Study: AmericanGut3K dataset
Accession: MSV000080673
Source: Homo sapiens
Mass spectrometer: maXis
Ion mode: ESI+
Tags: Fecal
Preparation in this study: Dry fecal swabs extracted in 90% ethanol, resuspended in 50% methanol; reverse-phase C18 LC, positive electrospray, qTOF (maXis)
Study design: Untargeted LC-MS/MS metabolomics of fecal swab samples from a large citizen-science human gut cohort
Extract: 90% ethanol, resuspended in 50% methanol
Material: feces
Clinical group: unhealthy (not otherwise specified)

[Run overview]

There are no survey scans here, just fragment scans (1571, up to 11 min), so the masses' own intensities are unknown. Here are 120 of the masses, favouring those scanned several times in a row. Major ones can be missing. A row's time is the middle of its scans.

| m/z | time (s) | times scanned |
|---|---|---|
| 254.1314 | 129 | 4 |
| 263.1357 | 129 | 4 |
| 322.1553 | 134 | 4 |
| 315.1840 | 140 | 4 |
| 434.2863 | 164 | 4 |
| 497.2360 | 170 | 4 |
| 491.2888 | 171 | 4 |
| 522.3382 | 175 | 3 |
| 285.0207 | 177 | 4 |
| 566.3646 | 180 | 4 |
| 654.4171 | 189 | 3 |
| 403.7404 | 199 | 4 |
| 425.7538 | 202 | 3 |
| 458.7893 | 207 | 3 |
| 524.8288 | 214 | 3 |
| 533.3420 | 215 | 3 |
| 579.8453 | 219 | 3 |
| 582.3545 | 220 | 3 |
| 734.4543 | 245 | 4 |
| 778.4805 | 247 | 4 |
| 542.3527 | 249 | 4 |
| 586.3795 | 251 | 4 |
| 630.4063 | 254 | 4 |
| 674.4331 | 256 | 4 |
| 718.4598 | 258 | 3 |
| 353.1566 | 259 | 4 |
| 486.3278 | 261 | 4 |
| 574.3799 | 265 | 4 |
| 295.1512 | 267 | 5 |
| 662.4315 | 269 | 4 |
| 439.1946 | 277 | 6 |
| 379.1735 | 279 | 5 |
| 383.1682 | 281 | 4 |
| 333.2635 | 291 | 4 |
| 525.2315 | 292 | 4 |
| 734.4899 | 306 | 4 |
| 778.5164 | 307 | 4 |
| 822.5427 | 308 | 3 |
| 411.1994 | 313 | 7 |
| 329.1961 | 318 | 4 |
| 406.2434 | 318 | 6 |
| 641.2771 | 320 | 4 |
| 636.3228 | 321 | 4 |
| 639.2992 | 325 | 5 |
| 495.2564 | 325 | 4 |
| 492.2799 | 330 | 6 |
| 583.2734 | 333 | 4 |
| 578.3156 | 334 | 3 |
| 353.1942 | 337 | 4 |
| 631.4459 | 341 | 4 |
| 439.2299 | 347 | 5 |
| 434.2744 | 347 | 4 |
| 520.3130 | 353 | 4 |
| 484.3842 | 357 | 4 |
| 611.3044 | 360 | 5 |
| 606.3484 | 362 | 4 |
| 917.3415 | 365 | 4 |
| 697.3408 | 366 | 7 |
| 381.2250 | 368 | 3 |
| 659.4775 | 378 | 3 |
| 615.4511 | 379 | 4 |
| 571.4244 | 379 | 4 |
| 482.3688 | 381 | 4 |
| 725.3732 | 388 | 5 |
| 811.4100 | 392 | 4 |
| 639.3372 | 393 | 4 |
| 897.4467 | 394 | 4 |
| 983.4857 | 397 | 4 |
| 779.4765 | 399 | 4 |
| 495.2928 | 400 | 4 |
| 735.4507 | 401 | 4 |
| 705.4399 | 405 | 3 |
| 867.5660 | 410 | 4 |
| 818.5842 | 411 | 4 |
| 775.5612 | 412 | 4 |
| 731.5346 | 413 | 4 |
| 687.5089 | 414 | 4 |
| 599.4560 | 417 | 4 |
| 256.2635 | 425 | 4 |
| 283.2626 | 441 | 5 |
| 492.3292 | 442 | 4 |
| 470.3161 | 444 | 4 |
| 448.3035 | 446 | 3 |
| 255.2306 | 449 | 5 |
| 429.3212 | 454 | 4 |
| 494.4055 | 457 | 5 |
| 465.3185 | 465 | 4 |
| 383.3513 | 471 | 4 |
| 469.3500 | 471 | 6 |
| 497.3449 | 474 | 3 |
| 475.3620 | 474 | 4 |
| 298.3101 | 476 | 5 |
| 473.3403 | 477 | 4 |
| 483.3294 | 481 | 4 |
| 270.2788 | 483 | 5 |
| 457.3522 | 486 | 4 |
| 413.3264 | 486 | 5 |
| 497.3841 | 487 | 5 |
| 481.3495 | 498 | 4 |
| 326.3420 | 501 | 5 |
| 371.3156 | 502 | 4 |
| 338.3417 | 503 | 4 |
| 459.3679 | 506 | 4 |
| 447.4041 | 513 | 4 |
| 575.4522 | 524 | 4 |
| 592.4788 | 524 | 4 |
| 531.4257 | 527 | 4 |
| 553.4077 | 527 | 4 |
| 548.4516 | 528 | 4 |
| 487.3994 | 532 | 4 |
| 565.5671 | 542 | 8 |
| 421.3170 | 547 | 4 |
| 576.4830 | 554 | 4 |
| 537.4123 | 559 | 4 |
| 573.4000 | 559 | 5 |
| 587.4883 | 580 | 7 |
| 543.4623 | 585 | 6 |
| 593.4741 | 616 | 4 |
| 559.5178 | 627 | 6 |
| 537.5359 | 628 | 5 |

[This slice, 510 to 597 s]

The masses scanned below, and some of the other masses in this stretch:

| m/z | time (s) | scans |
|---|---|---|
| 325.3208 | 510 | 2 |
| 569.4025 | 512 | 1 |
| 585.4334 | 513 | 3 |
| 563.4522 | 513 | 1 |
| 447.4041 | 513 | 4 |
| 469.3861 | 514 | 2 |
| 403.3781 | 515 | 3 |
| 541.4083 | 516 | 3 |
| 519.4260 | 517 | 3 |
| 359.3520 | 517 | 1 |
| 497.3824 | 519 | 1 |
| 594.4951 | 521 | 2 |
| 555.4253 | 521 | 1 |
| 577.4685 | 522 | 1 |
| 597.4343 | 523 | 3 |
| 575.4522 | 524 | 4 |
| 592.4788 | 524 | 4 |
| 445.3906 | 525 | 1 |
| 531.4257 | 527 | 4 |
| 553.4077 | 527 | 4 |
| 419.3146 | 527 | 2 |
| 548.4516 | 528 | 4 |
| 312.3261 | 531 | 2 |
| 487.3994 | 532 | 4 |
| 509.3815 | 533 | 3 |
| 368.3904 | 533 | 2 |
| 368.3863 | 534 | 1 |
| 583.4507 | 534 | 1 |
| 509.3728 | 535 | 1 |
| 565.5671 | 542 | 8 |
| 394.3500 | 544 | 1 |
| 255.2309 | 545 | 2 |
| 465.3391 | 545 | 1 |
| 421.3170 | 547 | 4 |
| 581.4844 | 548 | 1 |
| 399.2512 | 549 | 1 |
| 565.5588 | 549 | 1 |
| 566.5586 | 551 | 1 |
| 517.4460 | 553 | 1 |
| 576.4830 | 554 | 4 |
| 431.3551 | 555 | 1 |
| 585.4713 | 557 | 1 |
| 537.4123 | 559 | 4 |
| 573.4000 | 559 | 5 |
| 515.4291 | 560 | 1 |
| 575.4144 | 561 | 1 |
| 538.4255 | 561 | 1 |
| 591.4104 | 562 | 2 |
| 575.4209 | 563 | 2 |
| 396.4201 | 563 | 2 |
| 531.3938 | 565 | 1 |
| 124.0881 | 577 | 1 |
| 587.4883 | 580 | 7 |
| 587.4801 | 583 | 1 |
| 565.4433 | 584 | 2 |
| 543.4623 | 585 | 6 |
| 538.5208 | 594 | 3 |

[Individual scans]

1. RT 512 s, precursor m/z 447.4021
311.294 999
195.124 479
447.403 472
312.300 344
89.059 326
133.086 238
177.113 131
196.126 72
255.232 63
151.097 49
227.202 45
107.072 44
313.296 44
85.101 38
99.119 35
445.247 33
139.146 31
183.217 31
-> Best ion formula, uncertain: C26H55O5+. A better scan would help confirm this.

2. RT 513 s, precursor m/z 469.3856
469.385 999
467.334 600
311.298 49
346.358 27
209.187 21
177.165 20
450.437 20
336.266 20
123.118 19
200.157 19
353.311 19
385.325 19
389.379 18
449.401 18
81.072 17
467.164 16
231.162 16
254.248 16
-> Best ion formula, uncertain: C26H54NaO5+. This ion alone may not settle the call.

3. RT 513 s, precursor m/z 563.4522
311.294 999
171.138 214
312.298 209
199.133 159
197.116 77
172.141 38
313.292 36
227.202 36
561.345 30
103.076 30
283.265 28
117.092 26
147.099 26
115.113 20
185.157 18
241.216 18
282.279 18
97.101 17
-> Best ion formula, uncertain: C31H63O8+. A better scan would help confirm this.
Fragment ions:
- m/z 311.294 C20H39O2+
- m/z 199.133 C11H19O3+
- m/z 197.116 C11H17O3+
- m/z 171.138 C10H19O2+

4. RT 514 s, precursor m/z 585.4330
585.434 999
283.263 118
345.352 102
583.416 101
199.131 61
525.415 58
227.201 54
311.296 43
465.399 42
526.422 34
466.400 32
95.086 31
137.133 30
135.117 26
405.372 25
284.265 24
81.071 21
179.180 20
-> By mass alone: 137.133 C10H17+, 135.117 C10H15+, 95.086 C7H11+, 81.071 C6H9+.

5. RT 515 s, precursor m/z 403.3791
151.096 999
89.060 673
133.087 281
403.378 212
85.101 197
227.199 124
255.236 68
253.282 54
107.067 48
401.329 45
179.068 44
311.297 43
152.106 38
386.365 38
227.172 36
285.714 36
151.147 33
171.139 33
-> C24H51O4+; most likely C24H50O4 as [M+H]+. No structure assigned. A better scan would help confirm this.
Ranked candidates for C24H50O4 [M+H]+:
- 2-[2-(2-octadecoxyethoxy)ethoxy]ethanol, CCCCCCCCCCCCCCCCCCOCCOCCOCCO (0.39)
- none of these (0.61)
Fragment ions:
- m/z 403.378 C24H51O4+ precursor
- m/z 151.096 C6H15O4+
- m/z 85.101 C6H13+

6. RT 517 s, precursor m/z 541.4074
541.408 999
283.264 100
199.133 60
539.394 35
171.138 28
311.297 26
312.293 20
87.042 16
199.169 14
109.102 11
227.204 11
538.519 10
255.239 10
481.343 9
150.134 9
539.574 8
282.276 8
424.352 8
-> Best ion formula, uncertain: C29H58NaO7+. This ion alone may not settle the call.
Fragment ions:
- m/z 541.408 C29H58NaO7+ precursor
- m/z 283.264 C18H35O2+
- m/z 199.169 C12H23O2+
- m/z 199.133 C11H19O3+
- m/z 171.138 C10H19O2+
- m/z 109.102 C8H13+

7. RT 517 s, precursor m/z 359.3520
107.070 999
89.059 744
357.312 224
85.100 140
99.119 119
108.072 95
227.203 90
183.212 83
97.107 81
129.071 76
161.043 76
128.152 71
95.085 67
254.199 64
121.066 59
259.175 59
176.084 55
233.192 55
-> C22H47O3+; most likely C22H46O3 as [M+H]+. No structure assigned. A better scan would help confirm this.
Ranked candidates for C22H46O3 [M+H]+:
- 2-(2-octadecoxyethoxy)ethanol, CCCCCCCCCCCCCCCCCCOCCOCCO (0.46)
- 2-[2-(16-methylheptadecoxy)ethoxy]ethanol, CC(C)CCCCCCCCCCCCCCCOCCOCCO (0.03)
- 2-methoxy-3-octadecoxypropan-1-ol, CCCCCCCCCCCCCCCCCCOCC(CO)OC (0.03)
- none of these (0.48)
Fragment ions:
- m/z 107.070 C4H11O3+
- m/z 95.085 C7H11+
- m/z 85.100 C6H13+

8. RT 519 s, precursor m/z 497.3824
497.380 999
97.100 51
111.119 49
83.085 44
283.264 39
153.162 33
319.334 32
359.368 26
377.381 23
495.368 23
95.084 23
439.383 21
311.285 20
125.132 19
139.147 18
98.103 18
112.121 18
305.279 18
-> By mass alone: 125.132 C9H17+, 97.100 C7H13+, 83.085 C6H11+.

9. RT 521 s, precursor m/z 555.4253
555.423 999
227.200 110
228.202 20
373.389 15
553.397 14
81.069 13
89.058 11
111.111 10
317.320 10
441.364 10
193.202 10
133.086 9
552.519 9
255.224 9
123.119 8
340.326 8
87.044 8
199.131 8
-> Tentatively CCCCCCCCCCCC(=O)OCCOCCOCCOCCOCCOCCCCCCCC or a related isomer (C30H60O7, [M+Na]+). A better scan would help confirm this.
Fragment ions:
- m/z 555.423 C30H60NaO7+ precursor
- m/z 227.200 C14H27O2+
- m/z 199.131 C11H19O3+
- m/z 87.044 C4H7O2+

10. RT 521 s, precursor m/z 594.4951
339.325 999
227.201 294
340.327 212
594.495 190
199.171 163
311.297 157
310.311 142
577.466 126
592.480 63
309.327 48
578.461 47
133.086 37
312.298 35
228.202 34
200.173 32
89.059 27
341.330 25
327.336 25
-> C32H68NO8+; most likely C32H64O8 as [M+NH4]+. No structure assigned.

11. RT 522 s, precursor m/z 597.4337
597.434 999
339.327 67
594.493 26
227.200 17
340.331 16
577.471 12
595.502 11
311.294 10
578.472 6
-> Best ion formula, uncertain: C32H62NaO8+. This ion alone may not settle the call.
Fragment ions:
- m/z 597.434 C32H62NaO8+ precursor
- m/z 339.327 C22H43O2+
- m/z 311.294 C20H39O2+
- m/z 227.200 C14H27O2+

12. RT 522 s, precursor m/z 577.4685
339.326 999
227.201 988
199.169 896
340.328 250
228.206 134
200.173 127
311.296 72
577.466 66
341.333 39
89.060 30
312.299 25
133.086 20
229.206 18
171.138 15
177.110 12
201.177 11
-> Appears at about the same time as scan 10, and the two masses fit one molecule, C32H64O8, as [M+NH4]+ there and [M+H]+ here. So this ion is probably C32H65O8+.
Fragment ions:
- m/z 577.466 C32H65O8+ precursor
- m/z 339.326 C22H43O2+
- m/z 227.201 C14H27O2+
- m/z 199.169 C12H23O2+

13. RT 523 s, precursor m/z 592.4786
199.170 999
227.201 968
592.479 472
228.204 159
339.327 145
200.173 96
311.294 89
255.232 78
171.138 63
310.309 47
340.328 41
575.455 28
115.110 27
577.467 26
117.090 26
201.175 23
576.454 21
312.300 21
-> Best ion formula, uncertain: C32H66NO8+. This ion alone may not settle the call.
Fragment ions:
- m/z 592.479 C32H66NO8+ precursor
- m/z 339.327 C22H43O2+
- m/z 311.294 C20H39O2+
- m/z 310.309 C20H40NO+
- m/z 255.232 C16H31O2+
- m/z 227.201 C14H27O2+
- m/z 199.170 C12H23O2+
- m/z 171.138 C10H19O2+

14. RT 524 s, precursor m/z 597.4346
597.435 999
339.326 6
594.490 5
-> Best ion formula, uncertain: C32H62NaO8+. This ion alone may not settle the call.
Fragment ions:
- m/z 597.435 C32H62NaO8+ precursor
- m/z 339.326 C22H43O2+

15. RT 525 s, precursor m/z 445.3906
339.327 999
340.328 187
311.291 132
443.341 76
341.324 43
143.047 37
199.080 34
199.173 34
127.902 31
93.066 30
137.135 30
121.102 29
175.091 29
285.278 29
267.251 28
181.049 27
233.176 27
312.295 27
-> Best ion formula, uncertain: C26H53O5+. A better scan would help confirm this.
Fragment ions:
- m/z 339.327 C22H43O2+

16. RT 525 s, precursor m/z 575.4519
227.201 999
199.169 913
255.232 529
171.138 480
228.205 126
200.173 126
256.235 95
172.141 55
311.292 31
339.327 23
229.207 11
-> Best ion formula, uncertain: C32H63O8+.
Ranked candidates for C32H62O8 [M+H]+:
- CCCCCCCCCCCCCC(=O)OCCOCCOCCOCCOCCOC(=O)CCCCCCC (in silico) (0.16)
- none of these (0.84)
Fragment ions:
- m/z 255.232 C16H31O2+
- m/z 227.201 C14H27O2+
- m/z 199.169 C12H23O2+
- m/z 171.138 C10H19O2+

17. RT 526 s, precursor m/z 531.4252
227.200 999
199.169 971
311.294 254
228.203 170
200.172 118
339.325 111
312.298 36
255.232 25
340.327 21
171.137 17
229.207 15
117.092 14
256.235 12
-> Composition C30H59O7+; not identified further. A better scan would help confirm this.
Fragment ions:
- m/z 339.325 C22H43O2+
- m/z 311.294 C20H39O2+
- m/z 227.200 C14H27O2+
- m/z 199.169 C12H23O2+

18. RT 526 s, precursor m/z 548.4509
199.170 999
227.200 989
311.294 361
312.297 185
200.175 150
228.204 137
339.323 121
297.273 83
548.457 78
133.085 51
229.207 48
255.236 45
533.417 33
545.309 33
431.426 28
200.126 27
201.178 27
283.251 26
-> Tentatively CCCCCCCCCCCC(=O)OCCOCCOCCOCCOC(=O)CCCCCCCCC or a related isomer (C30H58O7, [M+NH4]+). Class: Fatty Acyls.
Fragment ions:
- m/z 548.457 C30H62NO7+ precursor
- m/z 339.323 C22H43O2+
- m/z 311.294 C20H39O2+
- m/z 227.200 C14H27O2+
- m/z 199.170 C12H23O2+

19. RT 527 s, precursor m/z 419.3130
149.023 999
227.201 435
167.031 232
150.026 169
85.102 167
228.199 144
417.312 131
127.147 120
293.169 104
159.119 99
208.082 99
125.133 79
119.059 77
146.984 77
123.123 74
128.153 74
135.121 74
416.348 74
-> C26H43O4+; most likely C26H42O4 as [M+H]+. No structure assigned. A better scan would help confirm this.
Ranked candidates for C26H42O4 [M+H]+:
- Diisononyl phthalate, CC(C)CCCCCCOC(=O)c1ccccc1C(=O)OCCCCCCC(C)C (0.40)
- bis(2,6-dimethylheptan-2-yl) benzene-1,2-dicarboxylate, CC(C)CCCC(C)(C)OC(=O)c1ccccc1C(=O)OC(C)(C)CCCC(C)C (0.04)
- Dinonyl phthalate, CCCCCCCCCOC(=O)c1ccccc1C(=O)OCCCCCCCCC (0.04)
- dinonyl benzene-1,4-dicarboxylate, CCCCCCCCCOC(=O)c1ccc(C(=O)OCCCCCCCCC)cc1 (0.03)
- none of these (0.49)
Fragment ions:
- m/z 227.201 C14H27O2+
- m/z 149.023 C8H5O3+
- m/z 127.147 C9H19+

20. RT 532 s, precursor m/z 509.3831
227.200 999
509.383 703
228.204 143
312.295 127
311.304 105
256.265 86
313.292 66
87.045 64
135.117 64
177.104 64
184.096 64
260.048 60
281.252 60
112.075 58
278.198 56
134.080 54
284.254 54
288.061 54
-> Best ion formula, uncertain: C30H53O6+. A better scan would help confirm this.
Fragment ions:
- m/z 509.383 C30H53O6+ precursor
- m/z 227.200 C14H27O2+
- m/z 135.117 C10H15+

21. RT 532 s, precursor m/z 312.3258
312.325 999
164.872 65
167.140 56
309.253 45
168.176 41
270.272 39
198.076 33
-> Best ion formula, uncertain: C20H42NO+. A better scan would help confirm this.

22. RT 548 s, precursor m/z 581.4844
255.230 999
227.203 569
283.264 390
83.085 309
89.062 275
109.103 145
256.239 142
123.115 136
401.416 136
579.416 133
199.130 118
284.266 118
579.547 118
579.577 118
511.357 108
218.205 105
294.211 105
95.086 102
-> By mass alone: 95.086 C7H11+, 83.085 C6H11+.

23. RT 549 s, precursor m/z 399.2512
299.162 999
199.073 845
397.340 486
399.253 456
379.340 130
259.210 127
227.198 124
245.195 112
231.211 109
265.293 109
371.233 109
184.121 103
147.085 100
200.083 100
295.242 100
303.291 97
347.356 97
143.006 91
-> Tentatively Tri(butoxyethyl)phosphate, CCCCOCCOP(=O)(OCCOCCCC)OCCOCCCC or a related isomer (C18H39O7P, [M+H]+).
Ranked candidates for C18H39O7P [M+H]+:
- Tri(butoxyethyl)phosphate, CCCCOCCOP(=O)(OCCOCCCC)OCCOCCCC (0.61)
- tris[1-(2-methylpropoxy)ethyl] phosphate, CC(C)COC(C)OP(=O)(OC(C)OCC(C)C)OC(C)OCC(C)C (0.09)
- none of these (0.30)
Fragment ions:
- m/z 399.253 C18H40O7P+ precursor
- m/z 299.162 C12H28O6P+
- m/z 231.211 C17H27+
- m/z 199.073 C6H16O5P+

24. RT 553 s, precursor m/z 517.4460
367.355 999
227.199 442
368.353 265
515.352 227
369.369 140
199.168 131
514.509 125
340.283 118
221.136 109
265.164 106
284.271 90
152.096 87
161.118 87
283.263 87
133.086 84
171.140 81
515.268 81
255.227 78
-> Best ion formula, uncertain: C30H61O6+.
Fragment ions:
- m/z 367.355 C24H47O2+
- m/z 283.263 C18H35O2+
- m/z 265.164 C12H25O6+
- m/z 227.199 C14H27O2+
- m/z 199.168 C12H23O2+

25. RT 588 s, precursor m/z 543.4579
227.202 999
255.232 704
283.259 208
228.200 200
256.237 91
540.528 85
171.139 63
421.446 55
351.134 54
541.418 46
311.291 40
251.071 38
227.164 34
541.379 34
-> C32H63O6+; most likely C32H62O6 as [M+H]+. No structure assigned.
Fragment ions:
- m/z 255.232 C16H31O2+
- m/z 227.202 C14H27O2+

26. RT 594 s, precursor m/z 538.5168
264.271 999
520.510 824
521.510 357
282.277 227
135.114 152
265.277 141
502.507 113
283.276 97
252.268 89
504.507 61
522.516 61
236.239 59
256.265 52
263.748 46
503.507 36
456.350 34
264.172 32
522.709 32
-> Lipid Cer 34:1;O2 (C34H67NO3, [M+H]+), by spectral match.
Fragment ions:
- m/z 520.510 C34H66NO2+
- m/z 252.268 C17H34N+

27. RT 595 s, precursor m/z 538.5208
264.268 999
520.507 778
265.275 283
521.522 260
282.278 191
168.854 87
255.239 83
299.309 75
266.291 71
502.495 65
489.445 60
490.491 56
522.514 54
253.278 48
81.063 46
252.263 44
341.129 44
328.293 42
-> The fragments point to ceramide: Cer 18:1;O2/16:0, C34H67NO3, [M+H]+.
Fragment ions:
- m/z 520.507 C34H66NO2+
- m/z 502.495 C34H64NO+
- m/z 282.278 C18H36NO+
- m/z 264.268 C18H34N+

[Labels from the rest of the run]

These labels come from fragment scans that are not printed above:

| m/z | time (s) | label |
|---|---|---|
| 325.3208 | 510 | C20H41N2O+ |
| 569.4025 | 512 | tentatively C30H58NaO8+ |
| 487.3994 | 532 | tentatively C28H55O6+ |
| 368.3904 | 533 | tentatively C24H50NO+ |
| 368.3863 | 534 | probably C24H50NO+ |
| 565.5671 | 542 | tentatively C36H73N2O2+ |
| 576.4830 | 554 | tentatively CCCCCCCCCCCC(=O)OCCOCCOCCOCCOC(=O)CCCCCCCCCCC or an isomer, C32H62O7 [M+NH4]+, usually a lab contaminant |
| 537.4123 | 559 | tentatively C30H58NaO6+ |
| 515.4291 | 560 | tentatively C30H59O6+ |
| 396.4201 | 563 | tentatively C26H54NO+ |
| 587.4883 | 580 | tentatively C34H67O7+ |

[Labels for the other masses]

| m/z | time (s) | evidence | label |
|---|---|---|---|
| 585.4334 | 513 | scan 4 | unlabelled |
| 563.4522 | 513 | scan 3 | tentatively C31H63O8+ |
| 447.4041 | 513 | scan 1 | tentatively C26H55O5+ |
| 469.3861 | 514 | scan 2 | tentatively C26H54NaO5+ |
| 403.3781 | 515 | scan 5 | probably C24H50O4 [M+H]+ |
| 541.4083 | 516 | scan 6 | tentatively C29H58NaO7+ |
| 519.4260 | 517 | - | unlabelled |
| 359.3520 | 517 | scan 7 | probably C22H46O3 [M+H]+ |
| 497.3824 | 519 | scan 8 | unlabelled |
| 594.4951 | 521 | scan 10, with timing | probably [M+NH4]+ of the molecule that gives 577.4685 (C32H64O8) |
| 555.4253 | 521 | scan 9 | tentatively CCCCCCCCCCCC(=O)OCCOCCOCCOCCOCCOCCCCCCCC or an isomer, C30H60O7 [M+Na]+, usually a lab contaminant |
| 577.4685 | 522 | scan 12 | probably C32H64O8 [M+H]+ |
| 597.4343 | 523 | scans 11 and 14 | tentatively C32H62NaO8+ |
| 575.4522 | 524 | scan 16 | tentatively C32H63O8+ |
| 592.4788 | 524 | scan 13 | tentatively C32H66NO8+ |
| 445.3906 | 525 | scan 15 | tentatively C26H53O5+ |
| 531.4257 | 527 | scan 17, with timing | probably [M+H]+ of the molecule that gives 548.4516 (tentatively CCCCCCCCCCCC(=O)OCCOCCOCCOCCOC(=O)CCCCCCCCC or an isomer), usually a lab contaminant |
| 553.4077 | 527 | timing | probably [M+Na]+ of the molecule that gives 548.4516 (tentatively CCCCCCCCCCCC(=O)OCCOCCOCCOCCOC(=O)CCCCCCCCC or an isomer), usually a lab contaminant |
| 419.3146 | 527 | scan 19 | probably C26H42O4 [M+H]+ |
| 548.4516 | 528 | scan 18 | tentatively CCCCCCCCCCCC(=O)OCCOCCOCCOCCOC(=O)CCCCCCCCC or an isomer, C30H58O7 [M+NH4]+, usually a lab contaminant |
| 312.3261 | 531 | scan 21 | tentatively C20H42NO+ |
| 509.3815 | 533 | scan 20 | tentatively C30H53O6+ |
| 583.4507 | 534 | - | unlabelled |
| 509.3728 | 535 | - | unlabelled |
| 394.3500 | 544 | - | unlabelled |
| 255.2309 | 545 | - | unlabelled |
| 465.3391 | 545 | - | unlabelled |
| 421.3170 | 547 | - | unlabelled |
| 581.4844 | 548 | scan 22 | unlabelled |
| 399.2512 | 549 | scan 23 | tentatively Tri(butoxyethyl)phosphate or an isomer, C18H39O7P [M+H]+, usually a lab contaminant |
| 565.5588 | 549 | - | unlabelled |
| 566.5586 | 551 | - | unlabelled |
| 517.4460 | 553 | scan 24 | tentatively C30H61O6+ |
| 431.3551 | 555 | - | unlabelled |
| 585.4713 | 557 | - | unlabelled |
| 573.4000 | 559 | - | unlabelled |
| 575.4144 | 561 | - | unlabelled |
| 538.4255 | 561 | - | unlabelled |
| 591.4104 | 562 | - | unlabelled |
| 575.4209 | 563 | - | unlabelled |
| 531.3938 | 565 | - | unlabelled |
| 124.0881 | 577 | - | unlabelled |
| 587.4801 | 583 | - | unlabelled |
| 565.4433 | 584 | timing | probably [M+Na]+ of the molecule that gives 543.4623 (C32H62O6) |
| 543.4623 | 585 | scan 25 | probably C32H62O6 [M+H]+ |
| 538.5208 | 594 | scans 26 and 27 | putatively Cer 34:1;O2, C34H67NO3 [M+H]+ |

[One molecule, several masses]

- At 522 s, 2 masses probably come from one molecule, C32H64O8: 577.4685 [M+H]+ and 594.4951 [M+NH4]+.
- At 528 s, 3 masses probably come from one molecule, tentatively CCCCCCCCCCCC(=O)OCCOCCOCCOCCOC(=O)CCCCCCCCC or an isomer (C30H58O7), usually a lab contaminant: 548.4516 [M+NH4]+, 531.4257 [M+H]+ and 553.4077 [M+Na]+.
- At 585 s, 2 masses probably come from one molecule, C32H62O6: 543.4623 [M+H]+ and 565.4433 [M+Na]+.